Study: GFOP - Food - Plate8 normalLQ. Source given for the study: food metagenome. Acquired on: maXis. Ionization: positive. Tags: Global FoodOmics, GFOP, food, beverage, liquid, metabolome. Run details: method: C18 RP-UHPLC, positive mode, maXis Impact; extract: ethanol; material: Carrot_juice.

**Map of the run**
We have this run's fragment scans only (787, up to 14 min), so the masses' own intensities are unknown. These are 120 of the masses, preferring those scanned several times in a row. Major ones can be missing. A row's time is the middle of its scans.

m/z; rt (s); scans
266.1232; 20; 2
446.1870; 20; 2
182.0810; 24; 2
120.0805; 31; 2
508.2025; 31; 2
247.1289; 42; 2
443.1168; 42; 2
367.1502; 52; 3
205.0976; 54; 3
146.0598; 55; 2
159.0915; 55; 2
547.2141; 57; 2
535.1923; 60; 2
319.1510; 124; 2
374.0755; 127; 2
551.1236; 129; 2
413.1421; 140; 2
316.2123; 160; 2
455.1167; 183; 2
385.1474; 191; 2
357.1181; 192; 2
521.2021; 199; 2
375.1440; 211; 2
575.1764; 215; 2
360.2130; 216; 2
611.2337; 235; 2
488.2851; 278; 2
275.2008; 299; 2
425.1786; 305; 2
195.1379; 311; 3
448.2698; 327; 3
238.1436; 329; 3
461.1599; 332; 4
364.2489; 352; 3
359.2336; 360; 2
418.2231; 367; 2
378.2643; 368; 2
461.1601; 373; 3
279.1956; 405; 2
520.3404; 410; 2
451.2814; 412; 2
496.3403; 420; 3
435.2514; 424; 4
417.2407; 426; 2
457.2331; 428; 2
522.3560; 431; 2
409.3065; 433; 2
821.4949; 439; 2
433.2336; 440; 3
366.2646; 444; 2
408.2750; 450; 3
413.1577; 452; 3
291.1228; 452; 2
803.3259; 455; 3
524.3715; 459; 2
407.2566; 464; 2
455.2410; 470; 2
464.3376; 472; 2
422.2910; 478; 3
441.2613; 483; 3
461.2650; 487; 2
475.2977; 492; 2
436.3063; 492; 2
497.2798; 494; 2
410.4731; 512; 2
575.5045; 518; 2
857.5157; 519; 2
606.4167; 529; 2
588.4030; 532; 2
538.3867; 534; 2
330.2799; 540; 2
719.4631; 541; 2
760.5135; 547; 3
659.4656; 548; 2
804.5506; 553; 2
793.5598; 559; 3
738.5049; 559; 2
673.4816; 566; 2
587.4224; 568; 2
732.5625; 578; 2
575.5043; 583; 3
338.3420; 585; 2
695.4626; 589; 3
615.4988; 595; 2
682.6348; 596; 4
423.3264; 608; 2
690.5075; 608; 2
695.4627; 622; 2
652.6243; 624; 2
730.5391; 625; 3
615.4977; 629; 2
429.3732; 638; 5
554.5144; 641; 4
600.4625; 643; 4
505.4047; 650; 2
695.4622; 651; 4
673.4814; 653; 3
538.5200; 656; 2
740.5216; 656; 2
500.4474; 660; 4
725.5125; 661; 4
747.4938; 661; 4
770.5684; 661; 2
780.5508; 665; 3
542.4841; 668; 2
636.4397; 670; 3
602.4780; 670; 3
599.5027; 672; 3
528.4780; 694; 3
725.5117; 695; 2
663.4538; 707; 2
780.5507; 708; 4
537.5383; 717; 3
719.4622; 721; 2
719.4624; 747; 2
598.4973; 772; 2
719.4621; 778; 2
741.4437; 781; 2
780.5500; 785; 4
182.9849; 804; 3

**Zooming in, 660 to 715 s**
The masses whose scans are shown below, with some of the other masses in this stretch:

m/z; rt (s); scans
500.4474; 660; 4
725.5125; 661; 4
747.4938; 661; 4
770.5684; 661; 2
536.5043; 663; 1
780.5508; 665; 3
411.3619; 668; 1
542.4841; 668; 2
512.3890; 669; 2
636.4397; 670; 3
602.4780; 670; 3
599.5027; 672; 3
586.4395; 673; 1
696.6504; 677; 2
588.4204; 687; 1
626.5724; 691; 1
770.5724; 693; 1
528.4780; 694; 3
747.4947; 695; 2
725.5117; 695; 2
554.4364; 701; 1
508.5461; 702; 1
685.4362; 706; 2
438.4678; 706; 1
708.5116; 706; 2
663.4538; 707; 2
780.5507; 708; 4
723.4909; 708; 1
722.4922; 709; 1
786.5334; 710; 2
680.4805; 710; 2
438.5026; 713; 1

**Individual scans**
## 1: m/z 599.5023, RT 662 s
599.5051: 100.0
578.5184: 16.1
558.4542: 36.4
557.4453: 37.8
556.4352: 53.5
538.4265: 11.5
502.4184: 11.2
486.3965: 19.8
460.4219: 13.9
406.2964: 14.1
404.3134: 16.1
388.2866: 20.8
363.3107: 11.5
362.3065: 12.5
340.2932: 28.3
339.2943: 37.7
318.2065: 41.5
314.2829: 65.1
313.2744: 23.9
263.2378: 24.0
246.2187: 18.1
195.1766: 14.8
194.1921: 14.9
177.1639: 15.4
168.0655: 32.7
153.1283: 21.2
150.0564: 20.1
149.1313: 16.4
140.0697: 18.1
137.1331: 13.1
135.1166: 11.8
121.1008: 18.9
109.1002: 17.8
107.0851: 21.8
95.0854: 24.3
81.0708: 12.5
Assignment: Fragments with one fitting formula: 168.0655 C8H10NO3+, 137.1331 C10H17+, 135.1166 C10H15+, 121.1008 C9H13+, 107.0851 C8H11+, 95.0854 C7H11+.

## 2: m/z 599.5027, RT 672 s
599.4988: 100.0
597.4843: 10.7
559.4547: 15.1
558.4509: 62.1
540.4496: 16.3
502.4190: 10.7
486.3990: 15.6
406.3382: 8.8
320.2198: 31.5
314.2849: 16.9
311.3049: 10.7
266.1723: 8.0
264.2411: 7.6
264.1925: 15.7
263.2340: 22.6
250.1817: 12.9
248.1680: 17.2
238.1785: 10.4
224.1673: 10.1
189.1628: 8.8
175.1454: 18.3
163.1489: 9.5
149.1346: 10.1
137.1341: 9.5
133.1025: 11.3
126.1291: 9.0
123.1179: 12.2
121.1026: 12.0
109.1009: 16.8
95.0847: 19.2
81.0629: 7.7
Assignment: Fragments with one fitting formula: 109.1009 C8H13+, 95.0847 C7H11+.

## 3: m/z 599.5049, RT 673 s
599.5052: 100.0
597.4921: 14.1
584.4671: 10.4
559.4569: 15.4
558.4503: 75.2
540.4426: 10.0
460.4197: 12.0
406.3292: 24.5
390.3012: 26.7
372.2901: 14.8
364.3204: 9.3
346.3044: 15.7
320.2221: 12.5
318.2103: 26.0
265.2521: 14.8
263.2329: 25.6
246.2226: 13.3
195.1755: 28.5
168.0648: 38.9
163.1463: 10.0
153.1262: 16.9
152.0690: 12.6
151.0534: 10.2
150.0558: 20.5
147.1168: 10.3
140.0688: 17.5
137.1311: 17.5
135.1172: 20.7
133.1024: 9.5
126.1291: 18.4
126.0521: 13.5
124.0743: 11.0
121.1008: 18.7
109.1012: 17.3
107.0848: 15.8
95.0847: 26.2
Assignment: Ion formula probably C39H67O4+. Much of the strong signal is not assigned to this ion.

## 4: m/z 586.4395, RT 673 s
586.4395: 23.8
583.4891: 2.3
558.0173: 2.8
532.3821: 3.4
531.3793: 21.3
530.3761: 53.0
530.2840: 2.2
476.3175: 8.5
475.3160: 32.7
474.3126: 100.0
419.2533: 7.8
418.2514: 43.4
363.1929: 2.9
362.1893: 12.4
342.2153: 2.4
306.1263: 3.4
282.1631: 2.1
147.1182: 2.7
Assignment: C36H61NO3P+; most likely C36H60NO3P as [M+H]+. No structure assigned. Confidence 0.82. Class: Benzene and substituted derivatives.
Ranked candidates for C36H60NO3P [M+H]+:
0.11 CCCCN(CCCC)P(=O)(Oc1ccc(C(C)(C)C)cc1C(C)(C)C)Oc1ccc(C(C)(C)C)cc1C(C)(C)C (in silico)
0.03 CC(C)(C)c1cc(C(C)(C)C)c(OP(N)(=O)Oc2c(C(C)(C)C)cc(C(C)(C)C)cc2C(C)(C)C)c(C(C)(C)C)c1 (in silico)
0.86 none of these
Peaks:
586.4395: precursor
530.3761: C32H53NO3P+ (loss of C4H8)
474.3126: C28H45NO3P+
418.2514: C24H37NO3P+

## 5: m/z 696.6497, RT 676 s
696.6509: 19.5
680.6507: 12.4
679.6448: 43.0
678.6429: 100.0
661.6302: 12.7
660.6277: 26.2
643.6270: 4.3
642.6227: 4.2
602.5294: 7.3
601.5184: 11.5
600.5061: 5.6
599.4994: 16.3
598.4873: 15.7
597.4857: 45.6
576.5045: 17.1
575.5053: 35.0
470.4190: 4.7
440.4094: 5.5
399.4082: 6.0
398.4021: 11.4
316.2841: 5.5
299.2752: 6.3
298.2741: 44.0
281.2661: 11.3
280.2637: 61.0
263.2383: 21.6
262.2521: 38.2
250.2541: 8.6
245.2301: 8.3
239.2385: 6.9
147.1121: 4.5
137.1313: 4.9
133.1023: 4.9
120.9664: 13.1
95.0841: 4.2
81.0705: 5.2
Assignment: Precursor loses 2 H2O to 660.6277. Fragments with one fitting formula: 81.0705 C6H9+.

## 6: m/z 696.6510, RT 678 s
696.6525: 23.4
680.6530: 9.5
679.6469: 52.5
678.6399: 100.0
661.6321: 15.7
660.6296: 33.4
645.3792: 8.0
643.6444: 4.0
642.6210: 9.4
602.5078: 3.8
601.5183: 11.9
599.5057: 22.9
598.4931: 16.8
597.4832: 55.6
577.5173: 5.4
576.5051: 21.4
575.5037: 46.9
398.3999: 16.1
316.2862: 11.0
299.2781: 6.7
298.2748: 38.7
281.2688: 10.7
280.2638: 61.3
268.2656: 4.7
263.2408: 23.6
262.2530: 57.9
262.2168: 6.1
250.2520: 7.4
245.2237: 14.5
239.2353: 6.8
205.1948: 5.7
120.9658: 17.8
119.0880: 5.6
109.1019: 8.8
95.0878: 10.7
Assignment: C43H86NO5+; most likely C43H85NO5 as [M+H]+. No structure assigned. Confidence 0.99.
Peaks:
696.6525: precursor
678.6399: C43H84NO4+ (loss of H2O)
660.6296: C43H82NO3+ (loss of 2 H2O)
398.3999: C25H52NO2+
298.2748: C18H36NO2+
280.2638: C18H34NO+
262.2530: C18H32N+
262.2168: C17H28NO+
250.2520: C17H32N+
205.1948: C15H25+
109.1019: C8H13+

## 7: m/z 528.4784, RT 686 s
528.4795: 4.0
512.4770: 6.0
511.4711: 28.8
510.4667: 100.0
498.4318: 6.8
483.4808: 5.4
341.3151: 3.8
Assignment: Ion formula probably C35H62NO2+. Confidence 0.51.
Peaks:
528.4795: precursor
510.4667: C35H60NO+ (loss of H2O)
498.4318: C33H56NO2+ (loss of C2H6)

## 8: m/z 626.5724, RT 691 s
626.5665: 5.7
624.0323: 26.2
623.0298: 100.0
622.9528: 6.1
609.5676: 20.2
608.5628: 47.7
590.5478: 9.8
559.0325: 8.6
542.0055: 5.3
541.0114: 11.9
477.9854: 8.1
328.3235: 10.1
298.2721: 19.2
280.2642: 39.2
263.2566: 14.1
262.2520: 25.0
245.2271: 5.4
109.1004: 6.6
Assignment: The ion is C38H76NO5+. A better scan would help confirm this.

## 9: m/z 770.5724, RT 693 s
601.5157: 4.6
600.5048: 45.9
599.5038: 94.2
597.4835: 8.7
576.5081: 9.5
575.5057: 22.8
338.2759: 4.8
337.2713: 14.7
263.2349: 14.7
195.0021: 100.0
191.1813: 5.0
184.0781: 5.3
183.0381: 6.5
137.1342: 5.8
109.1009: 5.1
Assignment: Ion formula probably C43H81NO8P+. Confidence 0.77.
Peaks:
601.5157: C39H69O4+
599.5038: C39H67O4+
597.4835: C32H70O7P+
109.1009: C8H13+

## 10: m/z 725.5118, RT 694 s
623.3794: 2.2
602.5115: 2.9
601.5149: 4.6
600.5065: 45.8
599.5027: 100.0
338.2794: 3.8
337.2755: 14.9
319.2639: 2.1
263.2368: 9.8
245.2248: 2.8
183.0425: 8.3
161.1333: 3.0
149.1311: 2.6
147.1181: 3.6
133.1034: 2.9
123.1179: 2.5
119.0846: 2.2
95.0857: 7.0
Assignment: [M+H]+ of PA 38:4, C41H73O8P. Another ion of the same compound would help confirm this. Confidence 0.92.
Peaks:
599.5027: C39H67O4+
263.2368: C18H31O+
183.0425: C5H12O5P+
95.0857: C7H11+

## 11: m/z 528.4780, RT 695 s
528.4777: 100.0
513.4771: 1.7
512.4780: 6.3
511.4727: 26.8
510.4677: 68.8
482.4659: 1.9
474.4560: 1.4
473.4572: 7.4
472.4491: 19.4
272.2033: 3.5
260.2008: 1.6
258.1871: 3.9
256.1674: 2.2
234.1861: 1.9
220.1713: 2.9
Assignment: Ion formula probably C35H62NO2+. Confidence 0.51.
Peaks:
528.4777: precursor
510.4677: C35H60NO+ (loss of H2O)
473.4572: C32H59NO+•
472.4491: C32H58NO+ (loss of C3H4O)

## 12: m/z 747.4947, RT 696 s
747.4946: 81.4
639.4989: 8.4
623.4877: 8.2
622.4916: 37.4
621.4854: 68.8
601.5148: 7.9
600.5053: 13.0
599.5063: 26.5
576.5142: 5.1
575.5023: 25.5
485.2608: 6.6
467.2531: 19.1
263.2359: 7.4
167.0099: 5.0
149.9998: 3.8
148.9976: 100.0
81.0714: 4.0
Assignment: Elutes with scan 10, and together they fit one molecule, C41H73O8P, as [M+H]+ there and [M+Na]+ here. So this ion is probably C41H73NaO8P+.
Peaks:
747.4946: precursor
639.4989: C41H67O5+
601.5148: C37H70NaO4+
263.2359: C18H31O+
148.9976: C2H7NaO4P+

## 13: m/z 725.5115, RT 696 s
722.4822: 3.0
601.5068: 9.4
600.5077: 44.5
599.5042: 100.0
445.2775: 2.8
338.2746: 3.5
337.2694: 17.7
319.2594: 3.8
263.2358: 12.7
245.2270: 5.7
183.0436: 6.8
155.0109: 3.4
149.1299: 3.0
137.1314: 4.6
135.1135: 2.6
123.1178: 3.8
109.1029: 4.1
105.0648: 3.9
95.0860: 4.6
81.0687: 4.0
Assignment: C41H74O8P+; most likely C41H73O8P as [M+H]+. No structure assigned. Confidence 0.97.
Peaks:
599.5042: C39H67O4+
263.2358: C18H31O+
245.2270: C18H29+
183.0436: C12H7O2+
137.1314: C10H17+
95.0860: C7H11+

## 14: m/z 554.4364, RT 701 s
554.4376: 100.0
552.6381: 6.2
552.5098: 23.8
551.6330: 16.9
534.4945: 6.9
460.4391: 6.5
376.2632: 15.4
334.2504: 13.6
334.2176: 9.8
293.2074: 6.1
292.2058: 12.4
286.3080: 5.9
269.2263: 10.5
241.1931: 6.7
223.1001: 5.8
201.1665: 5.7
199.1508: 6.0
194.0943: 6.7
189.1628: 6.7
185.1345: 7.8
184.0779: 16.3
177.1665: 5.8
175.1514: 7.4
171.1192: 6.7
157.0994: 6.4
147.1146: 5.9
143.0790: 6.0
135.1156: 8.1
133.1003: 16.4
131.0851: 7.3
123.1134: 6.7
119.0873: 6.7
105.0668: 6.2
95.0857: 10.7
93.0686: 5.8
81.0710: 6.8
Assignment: Fragments with one fitting formula: 133.1003 C10H13+, 131.0851 C10H11+, 95.0857 C7H11+.

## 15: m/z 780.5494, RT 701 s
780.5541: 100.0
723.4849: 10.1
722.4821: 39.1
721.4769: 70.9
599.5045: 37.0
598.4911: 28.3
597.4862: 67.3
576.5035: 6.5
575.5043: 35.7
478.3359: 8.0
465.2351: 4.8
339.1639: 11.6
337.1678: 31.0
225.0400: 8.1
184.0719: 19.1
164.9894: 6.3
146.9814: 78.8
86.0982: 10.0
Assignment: C42H80NNaO8P+; most likely C42H80NO8P as [M+Na]+. No structure assigned. Confidence 0.73. Class: Glycerophospholipids.
Peaks:
780.5541: precursor
722.4821: C39H72NaO8P+•
721.4769: C39H71NaO8P+ (loss of C3H9N)
599.5045: C39H67O4+
575.5043: C37H67O4+
465.2351: C23H39NaO6P+
146.9814: C2H5NaO4P+

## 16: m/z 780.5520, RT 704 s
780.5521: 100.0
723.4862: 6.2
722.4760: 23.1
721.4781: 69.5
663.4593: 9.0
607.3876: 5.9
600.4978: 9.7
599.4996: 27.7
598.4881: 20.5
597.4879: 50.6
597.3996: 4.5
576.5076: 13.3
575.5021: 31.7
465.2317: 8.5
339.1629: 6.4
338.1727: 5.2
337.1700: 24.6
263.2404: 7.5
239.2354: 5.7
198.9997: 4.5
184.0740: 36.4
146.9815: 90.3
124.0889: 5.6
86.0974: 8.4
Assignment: C42H80NNaO8P+; most likely C42H80NO8P as [M+Na]+. No structure assigned. Confidence 0.73.
Peaks:
780.5521: precursor
721.4781: C39H71NaO8P+ (loss of C3H9N)
599.4996: C37H68NaO4+
597.4879: C39H65O4+
146.9815: C2H5NaO4P+

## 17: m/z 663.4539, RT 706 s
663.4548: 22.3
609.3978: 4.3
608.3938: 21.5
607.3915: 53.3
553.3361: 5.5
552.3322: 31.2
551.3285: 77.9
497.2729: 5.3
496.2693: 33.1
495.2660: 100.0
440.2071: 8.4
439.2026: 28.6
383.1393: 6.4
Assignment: [M+H]+ of Tris(2,4-di-tert-butylphenyl)phosphate (C42H63O4P); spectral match. CC(C)(C)c1cc(C(C)(C)C)ccc1OP(=O)(Oc1ccc(C(C)(C)C)cc1C(C)(C)C)Oc1ccc(C(C)(C)C)cc1C(C)(C)C.
Peaks:
663.4548: precursor
607.3915: C38H56O4P+ (loss of C4H8)
551.3285: C34H48O4P+
495.2660: C30H40O4P+
439.2026: C26H32O4P+
383.1393: C22H24O4P+

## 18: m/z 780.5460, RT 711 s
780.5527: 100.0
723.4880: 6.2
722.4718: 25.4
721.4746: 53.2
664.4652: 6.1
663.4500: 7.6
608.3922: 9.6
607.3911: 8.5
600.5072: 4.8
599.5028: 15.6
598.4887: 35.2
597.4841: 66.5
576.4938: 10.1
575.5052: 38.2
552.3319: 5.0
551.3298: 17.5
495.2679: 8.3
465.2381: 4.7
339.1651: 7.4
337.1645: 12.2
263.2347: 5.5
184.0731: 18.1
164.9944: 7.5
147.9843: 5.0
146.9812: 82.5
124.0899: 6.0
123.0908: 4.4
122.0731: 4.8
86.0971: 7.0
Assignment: Fragments with one fitting formula: 123.0908 C7H11N2+, 86.0971 C5H12N+.

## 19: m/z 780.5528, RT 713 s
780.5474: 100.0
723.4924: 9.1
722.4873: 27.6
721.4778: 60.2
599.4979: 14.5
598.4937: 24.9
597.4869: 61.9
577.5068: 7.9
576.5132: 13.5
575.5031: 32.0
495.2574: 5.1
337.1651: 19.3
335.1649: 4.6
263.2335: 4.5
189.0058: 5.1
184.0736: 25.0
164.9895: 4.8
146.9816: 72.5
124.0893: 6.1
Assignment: C42H80NNaO8P+; most likely C42H80NO8P as [M+Na]+. No structure assigned. Confidence 0.74.
Peaks:
780.5474: precursor
722.4873: C39H72NaO8P+•
721.4778: C39H71NaO8P+ (loss of C3H9N)
599.4979: C37H68NaO4+
335.1649: C22H23O3+
263.2335: C16H32NaO+
146.9816: C2H5NaO4P+

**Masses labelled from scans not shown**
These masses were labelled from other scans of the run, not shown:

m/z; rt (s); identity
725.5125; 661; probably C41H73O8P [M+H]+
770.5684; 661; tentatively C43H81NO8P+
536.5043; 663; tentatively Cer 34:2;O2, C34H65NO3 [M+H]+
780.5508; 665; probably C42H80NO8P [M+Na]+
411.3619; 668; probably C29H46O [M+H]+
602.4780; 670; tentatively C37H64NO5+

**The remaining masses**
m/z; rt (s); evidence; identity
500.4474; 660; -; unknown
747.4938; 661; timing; probably [M+Na]+ of the molecule that gives 725.5125 (C41H73O8P)
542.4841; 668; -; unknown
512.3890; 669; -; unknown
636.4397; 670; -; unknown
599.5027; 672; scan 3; tentatively C39H67O4+ (the spectrum may be mixed)
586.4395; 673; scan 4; probably C36H60NO3P [M+H]+
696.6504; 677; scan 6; probably C43H85NO5 [M+H]+
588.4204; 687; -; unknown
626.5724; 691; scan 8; probably C38H76NO5+
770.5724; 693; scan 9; tentatively C43H81NO8P+
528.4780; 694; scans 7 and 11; tentatively C35H62NO2+
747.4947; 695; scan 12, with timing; probably [M+Na]+ of the molecule that gives 725.5117 (likely PA 38:4)
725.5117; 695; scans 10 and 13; likely PA 38:4, C41H73O8P [M+H]+
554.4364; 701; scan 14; unknown
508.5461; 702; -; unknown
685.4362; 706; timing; probably [M+Na]+ of the molecule that gives 663.4538 (putatively Tris(2,4-di-tert-butylphenyl)phosphate), usually a lab contaminant
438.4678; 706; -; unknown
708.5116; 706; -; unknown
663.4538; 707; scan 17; putatively Tris(2,4-di-tert-butylphenyl)phosphate, C42H63O4P [M+H]+, usually a lab contaminant
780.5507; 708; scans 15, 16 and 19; probably C42H80NO8P [M+Na]+
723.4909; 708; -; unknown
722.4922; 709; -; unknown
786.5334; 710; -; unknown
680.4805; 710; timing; probably [M+NH4]+ of the molecule that gives 663.4538 (putatively Tris(2,4-di-tert-butylphenyl)phosphate), usually a lab contaminant
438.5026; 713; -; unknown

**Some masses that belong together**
- At 661 s, 2 masses probably come from one molecule, C41H73O8P: 725.5125 [M+H]+ and 747.4938 [M+Na]+.
- At 695 s, 2 masses probably come from one molecule, likely PA 38:4 (C41H73O8P): 725.5117 [M+H]+ and 747.4947 [M+Na]+.
- At 707 s, 3 masses probably come from one molecule, putatively Tris(2,4-di-tert-butylphenyl)phosphate (C42H63O4P), usually a lab contaminant: 663.4538 [M+H]+, 685.4362 [M+Na]+ and 680.4805 [M+NH4]+.